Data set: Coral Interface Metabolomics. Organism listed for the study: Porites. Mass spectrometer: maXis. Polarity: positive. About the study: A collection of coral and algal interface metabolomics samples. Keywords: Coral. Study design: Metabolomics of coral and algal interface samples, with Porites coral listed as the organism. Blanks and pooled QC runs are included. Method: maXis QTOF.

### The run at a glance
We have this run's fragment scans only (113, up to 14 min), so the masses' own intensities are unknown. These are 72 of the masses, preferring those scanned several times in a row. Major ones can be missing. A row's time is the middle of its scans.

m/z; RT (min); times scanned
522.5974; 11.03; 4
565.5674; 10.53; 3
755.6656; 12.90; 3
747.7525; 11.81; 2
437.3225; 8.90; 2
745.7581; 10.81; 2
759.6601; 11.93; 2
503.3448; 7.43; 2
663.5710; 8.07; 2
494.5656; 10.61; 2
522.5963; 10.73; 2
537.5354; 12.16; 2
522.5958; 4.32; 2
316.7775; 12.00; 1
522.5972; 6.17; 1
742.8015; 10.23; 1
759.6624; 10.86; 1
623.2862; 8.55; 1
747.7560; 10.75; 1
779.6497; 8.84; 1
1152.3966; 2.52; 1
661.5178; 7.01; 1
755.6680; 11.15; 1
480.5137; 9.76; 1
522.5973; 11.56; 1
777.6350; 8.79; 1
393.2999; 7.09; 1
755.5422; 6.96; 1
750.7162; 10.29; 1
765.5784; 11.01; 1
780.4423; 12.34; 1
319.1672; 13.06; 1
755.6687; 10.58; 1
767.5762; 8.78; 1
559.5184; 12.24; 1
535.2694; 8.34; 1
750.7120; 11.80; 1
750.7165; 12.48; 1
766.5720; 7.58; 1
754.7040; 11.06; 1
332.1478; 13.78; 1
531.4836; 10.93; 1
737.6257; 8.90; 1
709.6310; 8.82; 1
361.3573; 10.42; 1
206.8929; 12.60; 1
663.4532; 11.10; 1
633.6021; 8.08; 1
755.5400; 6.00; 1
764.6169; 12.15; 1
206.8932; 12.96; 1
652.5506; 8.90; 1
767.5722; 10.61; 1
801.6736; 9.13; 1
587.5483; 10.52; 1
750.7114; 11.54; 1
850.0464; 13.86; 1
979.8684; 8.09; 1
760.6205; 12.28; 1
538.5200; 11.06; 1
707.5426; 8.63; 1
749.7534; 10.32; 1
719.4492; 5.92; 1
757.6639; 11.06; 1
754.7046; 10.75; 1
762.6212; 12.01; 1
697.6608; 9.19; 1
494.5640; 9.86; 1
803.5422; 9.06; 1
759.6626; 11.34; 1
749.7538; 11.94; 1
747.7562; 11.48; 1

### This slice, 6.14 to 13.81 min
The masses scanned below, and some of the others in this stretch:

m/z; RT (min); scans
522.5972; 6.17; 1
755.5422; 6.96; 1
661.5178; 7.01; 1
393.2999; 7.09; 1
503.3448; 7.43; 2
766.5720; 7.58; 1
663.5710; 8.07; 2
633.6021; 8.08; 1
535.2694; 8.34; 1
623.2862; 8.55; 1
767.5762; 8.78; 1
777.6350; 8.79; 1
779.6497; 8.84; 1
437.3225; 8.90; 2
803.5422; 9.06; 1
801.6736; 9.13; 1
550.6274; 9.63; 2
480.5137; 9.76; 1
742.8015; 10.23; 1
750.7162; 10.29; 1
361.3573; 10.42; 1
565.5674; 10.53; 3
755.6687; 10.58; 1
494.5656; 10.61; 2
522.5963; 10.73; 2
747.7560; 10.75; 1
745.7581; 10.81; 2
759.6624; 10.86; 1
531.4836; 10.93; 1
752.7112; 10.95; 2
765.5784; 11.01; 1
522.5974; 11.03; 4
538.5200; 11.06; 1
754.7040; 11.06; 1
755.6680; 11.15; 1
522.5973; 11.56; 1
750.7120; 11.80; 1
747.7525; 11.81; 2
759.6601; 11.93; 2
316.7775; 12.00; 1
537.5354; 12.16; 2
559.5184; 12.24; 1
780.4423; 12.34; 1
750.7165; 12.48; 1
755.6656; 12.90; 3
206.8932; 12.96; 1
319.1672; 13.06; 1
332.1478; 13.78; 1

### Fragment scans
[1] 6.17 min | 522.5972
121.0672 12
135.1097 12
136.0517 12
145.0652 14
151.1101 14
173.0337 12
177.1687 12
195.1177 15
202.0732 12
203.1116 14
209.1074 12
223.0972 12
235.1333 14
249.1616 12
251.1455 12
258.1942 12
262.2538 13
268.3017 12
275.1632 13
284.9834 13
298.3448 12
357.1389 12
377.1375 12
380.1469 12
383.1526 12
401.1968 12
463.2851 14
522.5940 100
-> Ion formula probably C36H76N+. Some main peaks are unassigned, so the spectrum may be mixed.

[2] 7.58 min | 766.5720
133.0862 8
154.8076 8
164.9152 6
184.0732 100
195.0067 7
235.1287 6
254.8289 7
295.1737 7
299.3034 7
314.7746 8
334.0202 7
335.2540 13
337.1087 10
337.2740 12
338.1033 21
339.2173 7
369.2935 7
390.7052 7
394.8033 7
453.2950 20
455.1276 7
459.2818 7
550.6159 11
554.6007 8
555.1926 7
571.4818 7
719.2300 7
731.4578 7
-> [M+H]+ of PC O-36:5, C44H80NO7P (rule-based lipid annotation).
Assigned peaks: m/z 337.2740 C21H37O3+ | m/z 184.0732 C5H15NO4P+

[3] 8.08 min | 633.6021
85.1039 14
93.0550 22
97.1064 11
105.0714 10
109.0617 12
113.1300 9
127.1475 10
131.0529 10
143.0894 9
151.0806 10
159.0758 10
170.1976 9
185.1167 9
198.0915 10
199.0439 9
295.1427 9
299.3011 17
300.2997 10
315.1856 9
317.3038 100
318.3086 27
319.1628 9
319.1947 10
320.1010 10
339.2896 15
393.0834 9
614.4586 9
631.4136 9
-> Ion formula probably C38H81O6+. This ion alone may not settle the call. Estimated probability 0.87.
Assigned peaks: m/z 339.2896 C21H39O3+ | m/z 317.3038 C19H41O3+ | m/z 185.1167 C10H17O3+ | m/z 127.1475 C9H19+ | m/z 93.0550 C3H9O3+

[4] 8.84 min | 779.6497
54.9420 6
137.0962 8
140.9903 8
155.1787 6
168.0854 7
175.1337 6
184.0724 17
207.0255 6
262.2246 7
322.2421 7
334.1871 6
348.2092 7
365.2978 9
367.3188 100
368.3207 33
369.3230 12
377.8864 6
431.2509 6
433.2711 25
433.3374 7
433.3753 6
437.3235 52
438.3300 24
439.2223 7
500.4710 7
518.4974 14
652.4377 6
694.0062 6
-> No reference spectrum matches. No confident formula. Low-mass fragments fit 155.1787 C11H23+, 137.0962 C9H13O+.

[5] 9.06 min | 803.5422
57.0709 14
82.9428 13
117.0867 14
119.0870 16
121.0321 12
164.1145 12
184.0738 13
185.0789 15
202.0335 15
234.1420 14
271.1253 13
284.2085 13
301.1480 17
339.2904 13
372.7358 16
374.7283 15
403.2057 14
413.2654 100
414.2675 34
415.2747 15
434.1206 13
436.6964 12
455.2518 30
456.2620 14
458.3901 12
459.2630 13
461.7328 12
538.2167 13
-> Composition C48H76NaO8+; not identified further. A better scan would help confirm this. Some main peaks are unassigned, so the spectrum may be mixed.

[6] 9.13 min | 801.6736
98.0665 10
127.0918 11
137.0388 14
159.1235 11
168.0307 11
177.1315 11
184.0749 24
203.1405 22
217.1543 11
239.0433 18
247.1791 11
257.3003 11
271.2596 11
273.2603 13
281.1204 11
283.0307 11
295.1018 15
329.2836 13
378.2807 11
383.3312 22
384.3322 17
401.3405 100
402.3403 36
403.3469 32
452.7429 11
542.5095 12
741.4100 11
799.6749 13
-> Ion formula probably C54H89O4+. Some main peaks are unassigned, so the spectrum may be mixed.

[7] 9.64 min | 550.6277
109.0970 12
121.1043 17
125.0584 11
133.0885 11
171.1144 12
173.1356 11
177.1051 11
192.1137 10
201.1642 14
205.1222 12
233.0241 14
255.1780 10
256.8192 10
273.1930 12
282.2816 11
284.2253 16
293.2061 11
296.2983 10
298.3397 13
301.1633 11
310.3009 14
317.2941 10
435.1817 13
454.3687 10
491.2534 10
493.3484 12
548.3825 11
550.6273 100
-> Ion formula probably C38H80N+. Some main peaks are unassigned, so the spectrum may be mixed.

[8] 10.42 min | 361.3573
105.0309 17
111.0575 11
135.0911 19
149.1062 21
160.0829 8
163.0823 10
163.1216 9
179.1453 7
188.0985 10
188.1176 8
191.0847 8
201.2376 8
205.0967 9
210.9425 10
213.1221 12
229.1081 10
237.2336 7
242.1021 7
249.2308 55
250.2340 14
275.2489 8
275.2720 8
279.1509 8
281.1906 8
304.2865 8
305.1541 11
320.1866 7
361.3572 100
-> Ion formula probably C24H45N2+. A better scan would help confirm this.

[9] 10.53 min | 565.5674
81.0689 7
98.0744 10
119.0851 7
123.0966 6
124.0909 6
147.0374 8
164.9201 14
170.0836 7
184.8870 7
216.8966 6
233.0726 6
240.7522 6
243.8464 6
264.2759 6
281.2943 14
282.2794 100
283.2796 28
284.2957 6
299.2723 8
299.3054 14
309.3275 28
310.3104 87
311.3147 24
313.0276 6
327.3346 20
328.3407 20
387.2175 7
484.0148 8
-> Ion formula probably C36H73N2O2+. Estimated probability 0.58.
Assigned peaks: m/z 310.3104 C20H40NO+ | m/z 309.3275 C20H41N2+ | m/z 299.3054 C18H39N2O+ | m/z 299.2723 C22H35+ | m/z 284.2957 C18H38NO+ | m/z 282.2794 C18H36NO+ | m/z 281.2943 C18H37N2+ | m/z 119.0851 C9H11+ | m/z 81.0689 C6H9+
Chance of each structure for C36H72N2O2 [M+H]+: N-[2-(hexadecanoylamino)ethyl]octadecanamide, CCCCCCCCCCCCCCCCCC(=O)NCCNC(=O)CCCCCCCCCCCCCCC (20%) | N-[4-(hexadecanoylamino)butyl]hexadecanamide, CCCCCCCCCCCCCCCC(=O)NCCCCNC(=O)CCCCCCCCCCCCCCC (10%) | not listed (70%)

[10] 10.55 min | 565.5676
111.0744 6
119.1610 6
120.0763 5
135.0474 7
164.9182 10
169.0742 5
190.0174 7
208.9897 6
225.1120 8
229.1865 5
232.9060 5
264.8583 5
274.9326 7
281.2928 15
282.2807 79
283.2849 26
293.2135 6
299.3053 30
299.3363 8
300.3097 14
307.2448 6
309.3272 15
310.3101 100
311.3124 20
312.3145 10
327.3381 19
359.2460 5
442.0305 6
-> Ion formula probably C36H73N2O2+. Estimated probability 0.58.
Assigned peaks: m/z 327.3381 C20H43N2O+ | m/z 310.3101 C20H40NO+ | m/z 309.3272 C20H41N2+ | m/z 299.3053 C18H39N2O+
Chance of each structure for C36H72N2O2 [M+H]+: N-[2-(hexadecanoylamino)ethyl]octadecanamide, CCCCCCCCCCCCCCCCCC(=O)NCCNC(=O)CCCCCCCCCCCCCCC (20%) | N-[4-(hexadecanoylamino)butyl]hexadecanamide, CCCCCCCCCCCCCCCC(=O)NCCCCNC(=O)CCCCCCCCCCCCCCC (5%) | not listed (75%)

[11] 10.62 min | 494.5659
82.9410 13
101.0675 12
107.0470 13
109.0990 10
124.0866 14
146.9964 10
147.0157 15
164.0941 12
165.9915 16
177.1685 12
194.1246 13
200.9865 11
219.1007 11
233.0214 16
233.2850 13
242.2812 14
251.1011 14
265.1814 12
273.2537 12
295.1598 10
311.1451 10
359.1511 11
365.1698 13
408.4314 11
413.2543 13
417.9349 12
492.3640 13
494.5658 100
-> Ion formula probably C34H72N+. Some main peaks are unassigned, so the spectrum may be mixed.

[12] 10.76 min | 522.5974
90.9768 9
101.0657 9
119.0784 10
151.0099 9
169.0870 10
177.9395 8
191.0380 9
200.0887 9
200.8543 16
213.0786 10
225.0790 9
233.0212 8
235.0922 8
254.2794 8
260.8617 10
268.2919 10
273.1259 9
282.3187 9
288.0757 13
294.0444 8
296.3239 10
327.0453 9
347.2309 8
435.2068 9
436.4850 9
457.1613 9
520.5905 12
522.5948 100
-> Ion formula probably C36H76N+. A better scan would help confirm this.

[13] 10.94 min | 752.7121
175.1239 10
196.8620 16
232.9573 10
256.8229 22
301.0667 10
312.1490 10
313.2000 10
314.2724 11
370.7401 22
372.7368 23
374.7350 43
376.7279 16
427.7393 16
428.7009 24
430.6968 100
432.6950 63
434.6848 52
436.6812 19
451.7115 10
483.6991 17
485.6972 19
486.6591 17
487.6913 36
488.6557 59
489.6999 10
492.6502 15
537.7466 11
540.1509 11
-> Ion formula probably C47H94NO5+. Some main peaks are unassigned, so the spectrum may be mixed.

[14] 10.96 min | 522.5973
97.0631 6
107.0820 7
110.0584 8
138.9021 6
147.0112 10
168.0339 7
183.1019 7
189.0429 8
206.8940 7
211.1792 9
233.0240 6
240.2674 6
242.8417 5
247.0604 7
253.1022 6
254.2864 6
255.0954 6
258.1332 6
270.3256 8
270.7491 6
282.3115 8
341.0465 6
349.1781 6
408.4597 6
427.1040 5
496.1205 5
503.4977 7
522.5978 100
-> Ion formula probably C36H76N+. A better scan would help confirm this.

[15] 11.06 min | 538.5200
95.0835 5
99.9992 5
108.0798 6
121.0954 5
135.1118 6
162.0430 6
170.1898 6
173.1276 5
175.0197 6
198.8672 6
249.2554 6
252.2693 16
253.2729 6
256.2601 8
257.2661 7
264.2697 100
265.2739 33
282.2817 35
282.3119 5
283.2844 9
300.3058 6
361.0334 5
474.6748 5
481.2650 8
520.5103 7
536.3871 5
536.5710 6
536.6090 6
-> A weak lead: Cer 34:1;O2, C34H67NO3, [M+H]+. Estimated probability 0.57.
Assigned peaks: m/z 520.5103 C34H66NO2+ (H2O lost) | m/z 264.2697 C18H34N+ | m/z 252.2693 C17H34N+ | m/z 170.1898 C11H24N+ | m/z 108.0798 C7H10N+

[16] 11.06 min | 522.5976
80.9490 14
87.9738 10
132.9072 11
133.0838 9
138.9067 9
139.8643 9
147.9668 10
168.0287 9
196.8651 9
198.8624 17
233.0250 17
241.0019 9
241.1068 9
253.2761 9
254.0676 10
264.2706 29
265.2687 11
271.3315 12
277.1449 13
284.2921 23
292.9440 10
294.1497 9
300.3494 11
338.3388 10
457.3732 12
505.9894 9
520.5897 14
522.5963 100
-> Ion formula probably C36H76N+. Some main peaks are unassigned, so the spectrum may be mixed.

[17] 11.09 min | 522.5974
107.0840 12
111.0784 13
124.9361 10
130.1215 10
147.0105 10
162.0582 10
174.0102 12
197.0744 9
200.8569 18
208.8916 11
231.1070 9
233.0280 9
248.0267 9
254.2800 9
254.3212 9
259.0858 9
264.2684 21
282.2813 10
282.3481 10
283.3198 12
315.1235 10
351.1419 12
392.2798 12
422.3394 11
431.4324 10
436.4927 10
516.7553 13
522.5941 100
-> Ion formula probably C36H76N+. Some main peaks are unassigned, so the spectrum may be mixed.

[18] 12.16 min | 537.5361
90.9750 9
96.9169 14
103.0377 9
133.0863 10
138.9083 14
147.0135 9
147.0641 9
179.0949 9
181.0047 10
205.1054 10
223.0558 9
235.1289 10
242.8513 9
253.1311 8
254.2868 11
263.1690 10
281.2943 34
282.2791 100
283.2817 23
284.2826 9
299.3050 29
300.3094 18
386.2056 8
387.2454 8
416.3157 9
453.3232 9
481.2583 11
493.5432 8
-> Ion formula probably C34H69N2O2+. Estimated probability 0.59.
Assigned peaks: m/z 493.5432 C33H69N2+ (CO2 lost) | m/z 299.3050 C18H39N2O+ | m/z 282.2791 C18H36NO+ | m/z 281.2943 C18H37N2+
Chance of each structure for C34H68N2O2 [M+H]+: N-[2-(hexadecanoylamino)ethyl]hexadecanamide, CCCCCCCCCCCCCCCC(=O)NCCNC(=O)CCCCCCCCCCCCCCC (29%) | not listed (71%)

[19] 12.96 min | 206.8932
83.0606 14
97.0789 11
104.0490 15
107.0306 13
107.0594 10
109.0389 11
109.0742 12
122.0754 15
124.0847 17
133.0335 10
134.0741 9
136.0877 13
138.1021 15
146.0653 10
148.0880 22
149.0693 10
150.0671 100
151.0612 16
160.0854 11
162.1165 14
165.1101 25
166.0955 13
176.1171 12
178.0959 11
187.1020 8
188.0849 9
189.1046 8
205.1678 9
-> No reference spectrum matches. No confident formula.

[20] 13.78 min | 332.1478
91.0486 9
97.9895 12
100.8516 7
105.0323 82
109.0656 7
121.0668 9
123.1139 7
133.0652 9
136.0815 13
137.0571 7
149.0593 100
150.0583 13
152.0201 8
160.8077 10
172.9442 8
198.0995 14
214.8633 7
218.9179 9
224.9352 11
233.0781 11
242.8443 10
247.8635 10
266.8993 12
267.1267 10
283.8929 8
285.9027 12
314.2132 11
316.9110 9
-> Composition C18H22NO5+; not identified further. A better scan would help confirm this.

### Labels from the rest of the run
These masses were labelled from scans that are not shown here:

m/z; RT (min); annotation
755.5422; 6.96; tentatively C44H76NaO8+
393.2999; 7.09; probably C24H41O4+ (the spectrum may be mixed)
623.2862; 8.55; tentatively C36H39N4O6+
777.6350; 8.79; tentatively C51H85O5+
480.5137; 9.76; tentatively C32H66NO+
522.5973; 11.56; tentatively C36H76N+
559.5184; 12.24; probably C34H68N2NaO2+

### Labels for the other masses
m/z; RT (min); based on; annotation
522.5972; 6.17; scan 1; tentatively C36H76N+ (the spectrum may be mixed)
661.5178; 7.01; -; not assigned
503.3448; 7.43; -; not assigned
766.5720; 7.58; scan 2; PC O-36:5, C44H80NO7P [M+H]+
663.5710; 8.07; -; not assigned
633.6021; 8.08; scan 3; tentatively C38H81O6+
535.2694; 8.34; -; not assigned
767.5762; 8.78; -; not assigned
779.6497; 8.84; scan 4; not assigned
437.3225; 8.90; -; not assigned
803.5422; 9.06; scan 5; probably C48H76NaO8+ (the spectrum may be mixed)
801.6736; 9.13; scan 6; tentatively C54H89O4+ (the spectrum may be mixed)
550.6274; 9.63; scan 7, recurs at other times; tentatively C38H80N+ (the spectrum may be mixed) (perhaps background, or a peak's tail)
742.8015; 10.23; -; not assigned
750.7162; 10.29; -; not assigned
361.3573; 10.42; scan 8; tentatively C24H45N2+
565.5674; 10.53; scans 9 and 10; tentatively C36H73N2O2+
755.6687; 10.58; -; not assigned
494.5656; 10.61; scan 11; tentatively C34H72N+ (the spectrum may be mixed)
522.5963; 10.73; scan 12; tentatively C36H76N+
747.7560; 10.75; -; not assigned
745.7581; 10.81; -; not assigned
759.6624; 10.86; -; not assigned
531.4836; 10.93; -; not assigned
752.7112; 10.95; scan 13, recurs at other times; tentatively C47H94NO5+ (the spectrum may be mixed) (perhaps background, or a peak's tail)
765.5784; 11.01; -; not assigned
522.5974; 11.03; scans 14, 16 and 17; tentatively C36H76N+
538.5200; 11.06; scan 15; tentatively Cer 34:1;O2, C34H67NO3 [M+H]+
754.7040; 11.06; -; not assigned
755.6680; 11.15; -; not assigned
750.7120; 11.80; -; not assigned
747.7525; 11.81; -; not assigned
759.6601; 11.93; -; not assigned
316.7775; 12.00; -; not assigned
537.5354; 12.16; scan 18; tentatively C34H69N2O2+
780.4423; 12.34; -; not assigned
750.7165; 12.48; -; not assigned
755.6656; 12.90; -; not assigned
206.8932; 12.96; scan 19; not assigned
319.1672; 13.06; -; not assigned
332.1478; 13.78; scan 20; probably C18H22NO5+